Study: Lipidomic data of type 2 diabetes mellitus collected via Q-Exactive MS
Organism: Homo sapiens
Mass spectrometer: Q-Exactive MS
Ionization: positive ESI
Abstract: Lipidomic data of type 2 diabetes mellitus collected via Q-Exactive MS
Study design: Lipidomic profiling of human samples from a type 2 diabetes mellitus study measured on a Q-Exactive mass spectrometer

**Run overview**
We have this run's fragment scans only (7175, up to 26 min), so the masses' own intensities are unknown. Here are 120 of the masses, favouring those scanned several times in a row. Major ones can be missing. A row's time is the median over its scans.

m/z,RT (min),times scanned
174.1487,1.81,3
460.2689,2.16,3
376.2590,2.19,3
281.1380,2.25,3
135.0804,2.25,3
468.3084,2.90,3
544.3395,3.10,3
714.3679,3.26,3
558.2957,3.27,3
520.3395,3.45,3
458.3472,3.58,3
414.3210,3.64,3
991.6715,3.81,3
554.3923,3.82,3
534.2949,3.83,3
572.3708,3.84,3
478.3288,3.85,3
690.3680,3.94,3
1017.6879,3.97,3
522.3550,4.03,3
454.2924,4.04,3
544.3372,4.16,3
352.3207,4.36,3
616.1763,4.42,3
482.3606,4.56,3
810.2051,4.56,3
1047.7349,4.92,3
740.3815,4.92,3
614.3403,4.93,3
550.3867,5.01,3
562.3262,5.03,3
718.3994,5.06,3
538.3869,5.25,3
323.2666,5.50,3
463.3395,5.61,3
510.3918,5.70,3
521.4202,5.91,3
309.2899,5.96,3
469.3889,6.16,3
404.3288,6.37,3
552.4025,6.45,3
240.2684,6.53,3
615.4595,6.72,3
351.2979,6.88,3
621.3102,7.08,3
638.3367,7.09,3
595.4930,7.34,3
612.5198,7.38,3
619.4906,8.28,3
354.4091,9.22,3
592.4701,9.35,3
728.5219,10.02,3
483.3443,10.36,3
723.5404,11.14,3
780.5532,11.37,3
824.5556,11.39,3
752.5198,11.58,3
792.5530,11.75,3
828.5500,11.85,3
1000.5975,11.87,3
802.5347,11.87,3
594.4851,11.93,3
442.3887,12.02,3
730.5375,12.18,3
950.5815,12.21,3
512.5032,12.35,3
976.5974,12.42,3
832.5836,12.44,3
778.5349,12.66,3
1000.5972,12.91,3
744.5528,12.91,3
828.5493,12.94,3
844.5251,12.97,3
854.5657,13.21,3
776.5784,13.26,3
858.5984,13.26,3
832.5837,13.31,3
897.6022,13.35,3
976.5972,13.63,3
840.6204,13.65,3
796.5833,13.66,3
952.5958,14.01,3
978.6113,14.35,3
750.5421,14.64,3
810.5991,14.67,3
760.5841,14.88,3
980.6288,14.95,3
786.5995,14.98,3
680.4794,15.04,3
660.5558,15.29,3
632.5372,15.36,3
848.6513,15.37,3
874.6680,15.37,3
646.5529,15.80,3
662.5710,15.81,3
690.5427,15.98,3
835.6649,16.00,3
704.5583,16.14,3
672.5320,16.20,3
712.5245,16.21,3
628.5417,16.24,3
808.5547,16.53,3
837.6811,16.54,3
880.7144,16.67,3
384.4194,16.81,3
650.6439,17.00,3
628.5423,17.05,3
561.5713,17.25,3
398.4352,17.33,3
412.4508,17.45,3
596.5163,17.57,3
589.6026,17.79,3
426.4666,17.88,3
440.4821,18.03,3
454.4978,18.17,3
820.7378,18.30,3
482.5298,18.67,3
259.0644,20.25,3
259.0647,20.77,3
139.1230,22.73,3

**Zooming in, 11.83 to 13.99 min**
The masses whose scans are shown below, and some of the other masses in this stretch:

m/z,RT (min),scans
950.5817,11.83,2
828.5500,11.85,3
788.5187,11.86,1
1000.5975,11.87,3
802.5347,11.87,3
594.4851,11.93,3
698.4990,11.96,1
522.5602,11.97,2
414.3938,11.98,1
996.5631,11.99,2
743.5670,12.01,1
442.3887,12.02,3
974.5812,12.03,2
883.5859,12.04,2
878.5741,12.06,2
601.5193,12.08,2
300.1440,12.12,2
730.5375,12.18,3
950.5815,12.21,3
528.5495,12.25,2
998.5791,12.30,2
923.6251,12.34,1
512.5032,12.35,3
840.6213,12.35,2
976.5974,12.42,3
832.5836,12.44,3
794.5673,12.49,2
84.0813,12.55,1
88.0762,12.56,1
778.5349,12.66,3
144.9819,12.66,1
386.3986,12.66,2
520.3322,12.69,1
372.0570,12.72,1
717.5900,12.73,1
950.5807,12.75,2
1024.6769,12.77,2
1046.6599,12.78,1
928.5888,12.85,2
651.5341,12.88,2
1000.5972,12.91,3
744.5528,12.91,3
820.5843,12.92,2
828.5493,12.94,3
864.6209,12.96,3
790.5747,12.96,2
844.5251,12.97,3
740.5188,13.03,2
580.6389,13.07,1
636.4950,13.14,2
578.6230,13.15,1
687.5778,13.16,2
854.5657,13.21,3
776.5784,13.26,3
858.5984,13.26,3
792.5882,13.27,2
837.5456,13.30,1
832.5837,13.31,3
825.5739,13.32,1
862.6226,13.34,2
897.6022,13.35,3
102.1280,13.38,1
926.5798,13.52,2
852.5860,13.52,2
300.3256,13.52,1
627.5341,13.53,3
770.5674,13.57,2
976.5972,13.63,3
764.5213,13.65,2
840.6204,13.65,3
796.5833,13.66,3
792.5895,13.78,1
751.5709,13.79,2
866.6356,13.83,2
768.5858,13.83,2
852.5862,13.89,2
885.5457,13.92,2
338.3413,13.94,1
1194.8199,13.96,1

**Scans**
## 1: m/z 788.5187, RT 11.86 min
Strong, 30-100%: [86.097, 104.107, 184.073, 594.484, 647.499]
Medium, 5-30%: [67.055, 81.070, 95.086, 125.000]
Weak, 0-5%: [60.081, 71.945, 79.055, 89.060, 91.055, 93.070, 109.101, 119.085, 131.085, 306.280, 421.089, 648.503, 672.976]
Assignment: Best ion formula, uncertain: C45H75NO8P+. This scan alone may not settle the call. (p = 0.81).
Peak formulas, by exact mass:
  m/z 67.055 C5H7+
  m/z 81.070 C6H9+
  m/z 86.097 C5H12N+
  m/z 91.055 C7H7+
  m/z 95.086 C7H11+
  m/z 104.107 C5H14NO+
  m/z 125.000 C2H6O4P+
  m/z 131.085 C10H11+
  m/z 184.073 C5H15NO4P+

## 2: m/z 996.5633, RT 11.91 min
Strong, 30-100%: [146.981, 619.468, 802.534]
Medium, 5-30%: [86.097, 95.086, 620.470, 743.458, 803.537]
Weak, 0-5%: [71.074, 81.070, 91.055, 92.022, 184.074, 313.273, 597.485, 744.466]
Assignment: Small ions: 95.086 C7H11+, 86.097 C5H12N+.

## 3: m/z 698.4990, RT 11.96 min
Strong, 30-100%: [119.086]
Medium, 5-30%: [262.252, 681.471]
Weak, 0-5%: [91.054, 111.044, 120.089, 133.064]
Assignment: Likely formula C42H64O7 ([M+NH4]+, ion C42H68NO7+). (p = 0.71).
Chance of each structure for C42H64O7 [M+NH4]+:
  CCCCCCCCCCCCCCCCCC(=O)OCC(O)C1OC(c2ccc(C)c(C)c2)OC2COC(c3ccc(C)c(C)c3)OC21 0.21
  none of these 0.79
Peak formulas, by exact mass:
  m/z 119.086 C9H11+

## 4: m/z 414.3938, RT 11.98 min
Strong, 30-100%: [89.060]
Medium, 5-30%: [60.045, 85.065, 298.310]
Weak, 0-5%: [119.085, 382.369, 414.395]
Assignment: Best ion formula, uncertain: C25H52NO3+. (p = 0.82).
Peak formulas, by exact mass:
  m/z 60.045 C2H6NO+
  m/z 85.065 C5H9O+
  m/z 414.395 precursor

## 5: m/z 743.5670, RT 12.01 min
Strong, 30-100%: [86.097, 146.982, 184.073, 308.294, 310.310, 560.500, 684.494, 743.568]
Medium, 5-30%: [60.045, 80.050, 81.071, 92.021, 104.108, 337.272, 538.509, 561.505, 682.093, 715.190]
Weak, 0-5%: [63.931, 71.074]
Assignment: Ion formula C39H81N2NaO7P+; adduct and structure open. This scan alone may not settle the call. (p = 0.92).
Peak formulas, by exact mass:
  m/z 60.045 C2H6NO+
  m/z 80.050 C5H6N+
  m/z 81.071 C6H9+
  m/z 86.097 C5H12N+
  m/z 104.108 C5H14NO+
  m/z 146.982 C2H5NaO4P+
  m/z 310.310 C20H40NO+
  m/z 337.272 C19H38NaO3+
  m/z 684.494 C36H72NNaO7P+
  m/z 743.568 precursor

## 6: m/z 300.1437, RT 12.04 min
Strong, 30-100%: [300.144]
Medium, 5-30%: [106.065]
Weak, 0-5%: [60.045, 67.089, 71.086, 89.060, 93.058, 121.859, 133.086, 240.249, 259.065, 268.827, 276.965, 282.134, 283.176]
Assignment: Best ion formula, uncertain: C14H22NO6+. This spectrum alone may not be enough to confirm it. (p = 0.61).
Peak formulas, by exact mass:
  m/z 60.045 C2H6NO+
  m/z 71.086 C5H11+
  m/z 89.060 C4H9O2+
  m/z 93.058 C6H7N+•
  m/z 106.065 C7H8N+
  m/z 133.086 C6H13O3+
  m/z 282.134 C14H20NO5+
  m/z 300.144 precursor

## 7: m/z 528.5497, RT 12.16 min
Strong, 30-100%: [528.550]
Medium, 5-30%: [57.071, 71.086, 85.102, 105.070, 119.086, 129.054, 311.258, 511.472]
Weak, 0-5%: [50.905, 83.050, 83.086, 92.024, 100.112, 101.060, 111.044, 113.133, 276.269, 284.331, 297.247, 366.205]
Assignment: Likely formula C37H69N ([M+H]+, ion C37H70N+). (p = 0.80).
Chance of each structure for C37H69N [M+H]+:
  CCCCCCCCCCCCCCCCCCNCCCCCCCCCCCCCc1ccccc1 (in silico) 0.06
  CCCCCCCCCCCCCCCCCCN(C)CCCCCCCCCCCCc1ccccc1 (in silico) 0.04
  none of these 0.90
Peak formulas, by exact mass:
  m/z 57.071 C4H9+
  m/z 71.086 C5H11+
  m/z 83.086 C6H11+
  m/z 85.102 C6H13+
  m/z 100.112 C6H14N+
  m/z 105.070 C8H9+
  m/z 113.133 C8H17+
  m/z 119.086 C9H11+
  m/z 276.269 C19H34N+
  m/z 284.331 C19H42N+
  m/z 528.550 precursor

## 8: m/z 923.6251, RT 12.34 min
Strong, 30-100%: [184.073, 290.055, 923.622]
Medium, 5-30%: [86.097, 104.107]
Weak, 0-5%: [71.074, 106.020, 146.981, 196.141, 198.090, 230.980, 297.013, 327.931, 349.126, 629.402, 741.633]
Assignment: Best ion formula, uncertain: C54H88N2O8P+. Another ion of the same compound would help confirm this. (p = 0.77).
Peak formulas, by exact mass:
  m/z 86.097 C5H12N+
  m/z 104.107 C5H14NO+
  m/z 184.073 C5H15NO4P+
  m/z 923.622 precursor

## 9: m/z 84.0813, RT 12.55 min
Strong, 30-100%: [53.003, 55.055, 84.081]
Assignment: Best ion formula, uncertain: C5H10N+. (p = 0.85).
Peak formulas, by exact mass:
  m/z 55.055 C4H7+
  m/z 84.081 precursor

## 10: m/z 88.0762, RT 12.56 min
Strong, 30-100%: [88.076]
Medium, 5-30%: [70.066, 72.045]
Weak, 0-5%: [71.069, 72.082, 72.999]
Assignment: Likely formula C4H9NO ([M+H]+, ion C4H10NO+). (p = 0.83).
Peak formulas, by exact mass:
  m/z 70.066 C4H8N+
  m/z 72.045 C3H6NO+
  m/z 88.076 precursor

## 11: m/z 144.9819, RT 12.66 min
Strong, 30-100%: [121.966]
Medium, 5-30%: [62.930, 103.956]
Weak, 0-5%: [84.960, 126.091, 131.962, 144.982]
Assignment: Reads as inorganic or metal-containing ion. (p = 0.80)

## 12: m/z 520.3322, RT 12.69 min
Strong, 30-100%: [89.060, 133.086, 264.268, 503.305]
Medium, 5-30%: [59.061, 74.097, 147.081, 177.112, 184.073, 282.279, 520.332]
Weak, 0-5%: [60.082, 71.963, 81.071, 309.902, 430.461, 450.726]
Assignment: Likely undecaethylene glycol, OCCOCCOCCOCCOCCOCCOCCOCCOCCOCCOCCO (C22H46O12, [M+NH4]+). (p = 0.81). Likely class: Organooxygen compounds.
Chance of each structure for C22H46O12 [M+NH4]+:
  undecaethylene glycol, OCCOCCOCCOCCOCCOCCOCCOCCOCCOCCOCCO 0.81
  none of these 0.19
Peak formulas, by exact mass:
  m/z 89.060 C4H9O2+ (piece *CCOCCO)
  m/z 133.086 C6H13O3+ (piece *CCOCCOCCO)
  m/z 147.081 C10H11O+
  m/z 177.112 C8H17O4+ (piece *CCOCCOCCOCCO)
  m/z 282.279 C18H36NO+
  m/z 520.332 precursor

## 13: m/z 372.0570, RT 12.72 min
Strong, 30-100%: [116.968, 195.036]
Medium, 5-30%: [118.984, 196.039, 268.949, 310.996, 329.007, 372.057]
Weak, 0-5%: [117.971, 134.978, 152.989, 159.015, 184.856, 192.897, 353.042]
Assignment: Tentative formulas, best first: C16H16FKN3O2S+, score 0.59. If right, neutral C16H16FN3O2S, [M+K]+.

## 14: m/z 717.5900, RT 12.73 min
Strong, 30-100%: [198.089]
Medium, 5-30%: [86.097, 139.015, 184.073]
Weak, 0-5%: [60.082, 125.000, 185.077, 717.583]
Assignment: Likely formula C40H82N2O6P ([M]+, ion C40H82N2O6P+). (p = 0.72).
Peak formulas, by exact mass:
  m/z 60.082 C3H10N+
  m/z 86.097 C5H12N+
  m/z 139.015 C3H8O4P+
  m/z 184.073 C5H15NO4P+
  m/z 198.089 C6H17NO4P+

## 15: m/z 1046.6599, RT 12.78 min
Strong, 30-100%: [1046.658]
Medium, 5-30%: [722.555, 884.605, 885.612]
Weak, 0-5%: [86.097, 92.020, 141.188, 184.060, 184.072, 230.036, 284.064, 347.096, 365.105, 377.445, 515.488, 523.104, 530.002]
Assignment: Ion formula C52H97NNaO18+; adduct and structure open.

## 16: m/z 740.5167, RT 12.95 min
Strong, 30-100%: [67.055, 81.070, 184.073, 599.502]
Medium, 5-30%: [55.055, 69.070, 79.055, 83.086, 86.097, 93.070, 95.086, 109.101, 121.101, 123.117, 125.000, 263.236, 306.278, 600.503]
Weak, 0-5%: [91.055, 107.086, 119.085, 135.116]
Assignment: Small ions: 123.117 C9H15+, 121.101 C9H13+, 109.101 C8H13+, 95.086 C7H11+, 93.070 C7H9+, 86.097 C5H12N+, 83.086 C6H11+, 81.070 C6H9+, 79.055 C6H7+, 69.070 C5H9+, 67.055 C5H7+.

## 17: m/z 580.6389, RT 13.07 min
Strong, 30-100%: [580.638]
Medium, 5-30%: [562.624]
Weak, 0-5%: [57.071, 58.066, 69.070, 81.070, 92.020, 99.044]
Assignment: Ion formula C39H82NO+; adduct and structure open. This scan alone may not settle the call.

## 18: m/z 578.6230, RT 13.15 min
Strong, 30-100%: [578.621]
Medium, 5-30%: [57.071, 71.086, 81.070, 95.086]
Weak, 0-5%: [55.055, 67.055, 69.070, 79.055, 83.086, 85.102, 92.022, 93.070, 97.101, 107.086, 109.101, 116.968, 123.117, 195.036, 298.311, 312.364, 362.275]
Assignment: Small ions: 123.117 C9H15+, 109.101 C8H13+, 107.086 C8H11+, 97.101 C7H13+, 95.086 C7H11+, 93.070 C7H9+, 85.102 C6H13+, 83.086 C6H11+, 81.070 C6H9+, 71.086 C5H11+, 69.070 C5H9+, 67.055 C5H7+.

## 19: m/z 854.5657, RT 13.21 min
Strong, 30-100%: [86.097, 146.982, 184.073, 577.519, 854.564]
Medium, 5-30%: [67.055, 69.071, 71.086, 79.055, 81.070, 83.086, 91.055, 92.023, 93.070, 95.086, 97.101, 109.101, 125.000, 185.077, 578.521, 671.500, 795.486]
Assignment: Small ions: 109.101 C8H13+, 97.101 C7H13+, 95.086 C7H11+, 93.070 C7H9+, 91.055 C7H7+, 86.097 C5H12N+, 83.086 C6H11+, 81.070 C6H9+, 79.055 C6H7+, 71.086 C5H11+, 69.071 C5H9+, 67.055 C5H7+.

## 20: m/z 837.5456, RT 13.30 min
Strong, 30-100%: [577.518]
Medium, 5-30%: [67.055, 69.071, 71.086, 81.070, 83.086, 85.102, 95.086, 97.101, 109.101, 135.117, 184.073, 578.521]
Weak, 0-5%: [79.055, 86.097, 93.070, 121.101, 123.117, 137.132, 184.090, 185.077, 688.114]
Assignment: Small ions: 135.117 C10H15+, 109.101 C8H13+, 97.101 C7H13+, 95.086 C7H11+, 85.102 C6H13+, 83.086 C6H11+, 81.070 C6H9+, 71.086 C5H11+, 69.071 C5H9+, 67.055 C5H7+.

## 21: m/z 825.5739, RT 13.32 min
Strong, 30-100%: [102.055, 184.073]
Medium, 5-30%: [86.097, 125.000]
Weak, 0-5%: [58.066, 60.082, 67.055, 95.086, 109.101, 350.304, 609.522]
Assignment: Best ion formula, uncertain: C45H82N2O9P+.
Peak formulas, by exact mass:
  m/z 58.066 C3H8N+
  m/z 86.097 C5H12N+
  m/z 102.055 C4H8NO2+
  m/z 125.000 C2H6O4P+
  m/z 184.073 C5H15NO4P+

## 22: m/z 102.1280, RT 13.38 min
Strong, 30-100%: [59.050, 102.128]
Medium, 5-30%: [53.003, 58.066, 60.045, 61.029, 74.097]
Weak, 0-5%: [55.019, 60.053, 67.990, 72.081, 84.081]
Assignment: Best ion formula, uncertain: C6H16N+.

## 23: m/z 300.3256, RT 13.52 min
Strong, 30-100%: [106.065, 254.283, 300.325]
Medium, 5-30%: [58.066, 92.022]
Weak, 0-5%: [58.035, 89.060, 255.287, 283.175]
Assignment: Best ion formula, uncertain: C19H42NO+. This spectrum alone may not be enough to confirm it.

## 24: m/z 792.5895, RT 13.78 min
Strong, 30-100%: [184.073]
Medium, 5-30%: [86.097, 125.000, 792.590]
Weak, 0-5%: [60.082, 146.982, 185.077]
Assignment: Probably PC O-38:6, C46H82NO7P, as [M+H]+. (p = 0.90).
Peak formulas, by exact mass:
  m/z 86.097 C5H12N+
  m/z 125.000 C2H6O4P+
  m/z 184.073 C5H15NO4P+
  m/z 792.590 precursor

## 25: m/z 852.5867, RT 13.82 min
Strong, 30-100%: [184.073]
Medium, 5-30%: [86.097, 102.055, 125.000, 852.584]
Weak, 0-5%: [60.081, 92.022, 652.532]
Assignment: Small ions: 102.055 C4H8NO2+, 86.097 C5H12N+.

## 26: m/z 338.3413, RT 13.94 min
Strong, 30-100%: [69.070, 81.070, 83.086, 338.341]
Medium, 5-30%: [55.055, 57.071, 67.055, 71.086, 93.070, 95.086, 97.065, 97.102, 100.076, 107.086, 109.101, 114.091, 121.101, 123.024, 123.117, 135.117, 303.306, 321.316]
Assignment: Neutral losses: NH3 to 321.316, H2O + NH3 to 303.306. Tentative formulas, best first: C22H44NO+, score 0.87. If right, neutral C22H43NO, [M+H]+. Assuming C22H44NO+: peaks explained: 321.316 C22H41O+, 303.306 C22H39+, 135.117 C10H15+, 123.117 C9H15+, 121.101 C9H13+, 114.091 C6H12NO+, 109.101 C8H13+, 107.086 C8H11+, 100.076 C5H10NO+, 97.102 C7H13+, 97.065 C6H9O+, 95.086 C7H11+, 93.070 C7H9+, 83.086 C6H11+, 81.070 C6H9+, 71.086 C5H11+, 69.070 C5H9+, 67.055 C5H7+, 57.071 C4H9+, 55.055 C4H7+.

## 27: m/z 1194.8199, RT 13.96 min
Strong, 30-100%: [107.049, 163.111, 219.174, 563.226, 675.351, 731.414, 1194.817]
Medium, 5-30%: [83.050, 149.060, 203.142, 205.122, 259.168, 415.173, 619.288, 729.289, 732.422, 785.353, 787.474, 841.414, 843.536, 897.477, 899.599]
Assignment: Small ions: 107.049 C7H7O+, 83.050 C5H7O+.

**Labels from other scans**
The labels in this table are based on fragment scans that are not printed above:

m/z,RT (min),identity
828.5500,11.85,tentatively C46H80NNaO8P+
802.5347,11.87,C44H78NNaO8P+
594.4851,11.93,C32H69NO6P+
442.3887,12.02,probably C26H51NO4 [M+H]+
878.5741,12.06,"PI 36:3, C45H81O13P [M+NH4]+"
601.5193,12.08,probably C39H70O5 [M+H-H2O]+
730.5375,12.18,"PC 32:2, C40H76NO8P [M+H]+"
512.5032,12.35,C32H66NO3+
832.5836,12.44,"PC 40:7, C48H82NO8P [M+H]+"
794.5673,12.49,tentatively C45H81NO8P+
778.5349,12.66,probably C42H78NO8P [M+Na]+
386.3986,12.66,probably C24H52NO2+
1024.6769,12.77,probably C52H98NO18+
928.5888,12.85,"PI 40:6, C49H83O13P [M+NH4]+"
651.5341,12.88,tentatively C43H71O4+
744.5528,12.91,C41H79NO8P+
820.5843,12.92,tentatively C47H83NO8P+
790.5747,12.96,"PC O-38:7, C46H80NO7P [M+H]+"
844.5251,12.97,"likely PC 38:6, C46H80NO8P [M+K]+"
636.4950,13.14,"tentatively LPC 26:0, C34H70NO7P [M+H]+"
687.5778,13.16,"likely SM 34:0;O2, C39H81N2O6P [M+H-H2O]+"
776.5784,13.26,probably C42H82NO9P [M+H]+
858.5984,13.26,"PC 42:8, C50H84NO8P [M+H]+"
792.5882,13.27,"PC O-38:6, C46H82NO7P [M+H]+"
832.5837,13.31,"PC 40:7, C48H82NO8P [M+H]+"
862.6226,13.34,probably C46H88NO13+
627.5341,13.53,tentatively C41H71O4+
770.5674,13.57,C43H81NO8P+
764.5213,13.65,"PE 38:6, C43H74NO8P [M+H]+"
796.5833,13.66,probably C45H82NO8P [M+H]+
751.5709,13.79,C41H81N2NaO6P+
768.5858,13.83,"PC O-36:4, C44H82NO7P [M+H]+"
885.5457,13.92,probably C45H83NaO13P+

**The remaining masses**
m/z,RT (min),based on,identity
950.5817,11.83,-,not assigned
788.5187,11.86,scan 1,tentatively C45H75NO8P+
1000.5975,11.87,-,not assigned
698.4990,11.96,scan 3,probably C42H64O7 [M+NH4]+
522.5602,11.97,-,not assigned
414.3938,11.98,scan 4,tentatively C25H52NO3+
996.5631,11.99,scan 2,not assigned
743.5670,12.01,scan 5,probably C39H81N2NaO7P+
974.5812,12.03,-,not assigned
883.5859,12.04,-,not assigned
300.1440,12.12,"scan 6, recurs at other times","tentatively C14H22NO6+ (perhaps background, or a peak's tail)"
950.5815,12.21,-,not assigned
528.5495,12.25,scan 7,probably C37H69N [M+H]+
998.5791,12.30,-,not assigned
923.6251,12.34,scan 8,tentatively C54H88N2O8P+
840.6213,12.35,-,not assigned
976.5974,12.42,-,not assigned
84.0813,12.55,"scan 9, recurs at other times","tentatively C5H10N+ (perhaps background, or a peak's tail)"
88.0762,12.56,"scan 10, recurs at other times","probably C4H9NO [M+H]+ (perhaps background, or a peak's tail)"
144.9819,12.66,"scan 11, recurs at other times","probably an inorganic or metal-containing ion (perhaps background, or a peak's tail)"
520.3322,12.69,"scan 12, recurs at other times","likely undecaethylene glycol, C22H46O12 [M+NH4]+, usually a lab contaminant (perhaps background, or a peak's tail)"
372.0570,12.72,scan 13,not assigned
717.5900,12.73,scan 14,probably C40H82N2O6P [M]+
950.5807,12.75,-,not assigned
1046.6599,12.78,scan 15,probably C52H97NNaO18+
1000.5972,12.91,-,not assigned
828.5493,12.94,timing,probably [M+Na]+ of the molecule that gives 844.5251 (likely PC 38:6)
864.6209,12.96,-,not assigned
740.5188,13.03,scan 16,not assigned
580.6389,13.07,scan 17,probably C39H82NO+
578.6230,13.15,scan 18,not assigned
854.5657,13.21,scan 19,not assigned
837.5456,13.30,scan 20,not assigned
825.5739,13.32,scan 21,tentatively C45H82N2O9P+
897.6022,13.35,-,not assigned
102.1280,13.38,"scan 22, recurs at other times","tentatively C6H16N+ (perhaps background, or a peak's tail)"
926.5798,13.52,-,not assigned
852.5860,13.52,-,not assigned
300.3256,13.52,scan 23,tentatively C19H42NO+
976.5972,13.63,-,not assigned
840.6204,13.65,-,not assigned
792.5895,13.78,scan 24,"likely PC O-38:6, C46H82NO7P [M+H]+"
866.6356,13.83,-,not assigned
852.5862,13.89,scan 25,not assigned
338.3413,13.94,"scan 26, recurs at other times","not assigned (perhaps background, or a peak's tail)"
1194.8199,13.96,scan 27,not assigned

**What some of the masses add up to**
- At 12.97 min, 2 masses probably come from one molecule, likely PC 38:6 (C46H80NO8P): 844.5251 [M+K]+ and 828.5493 [M+Na]+.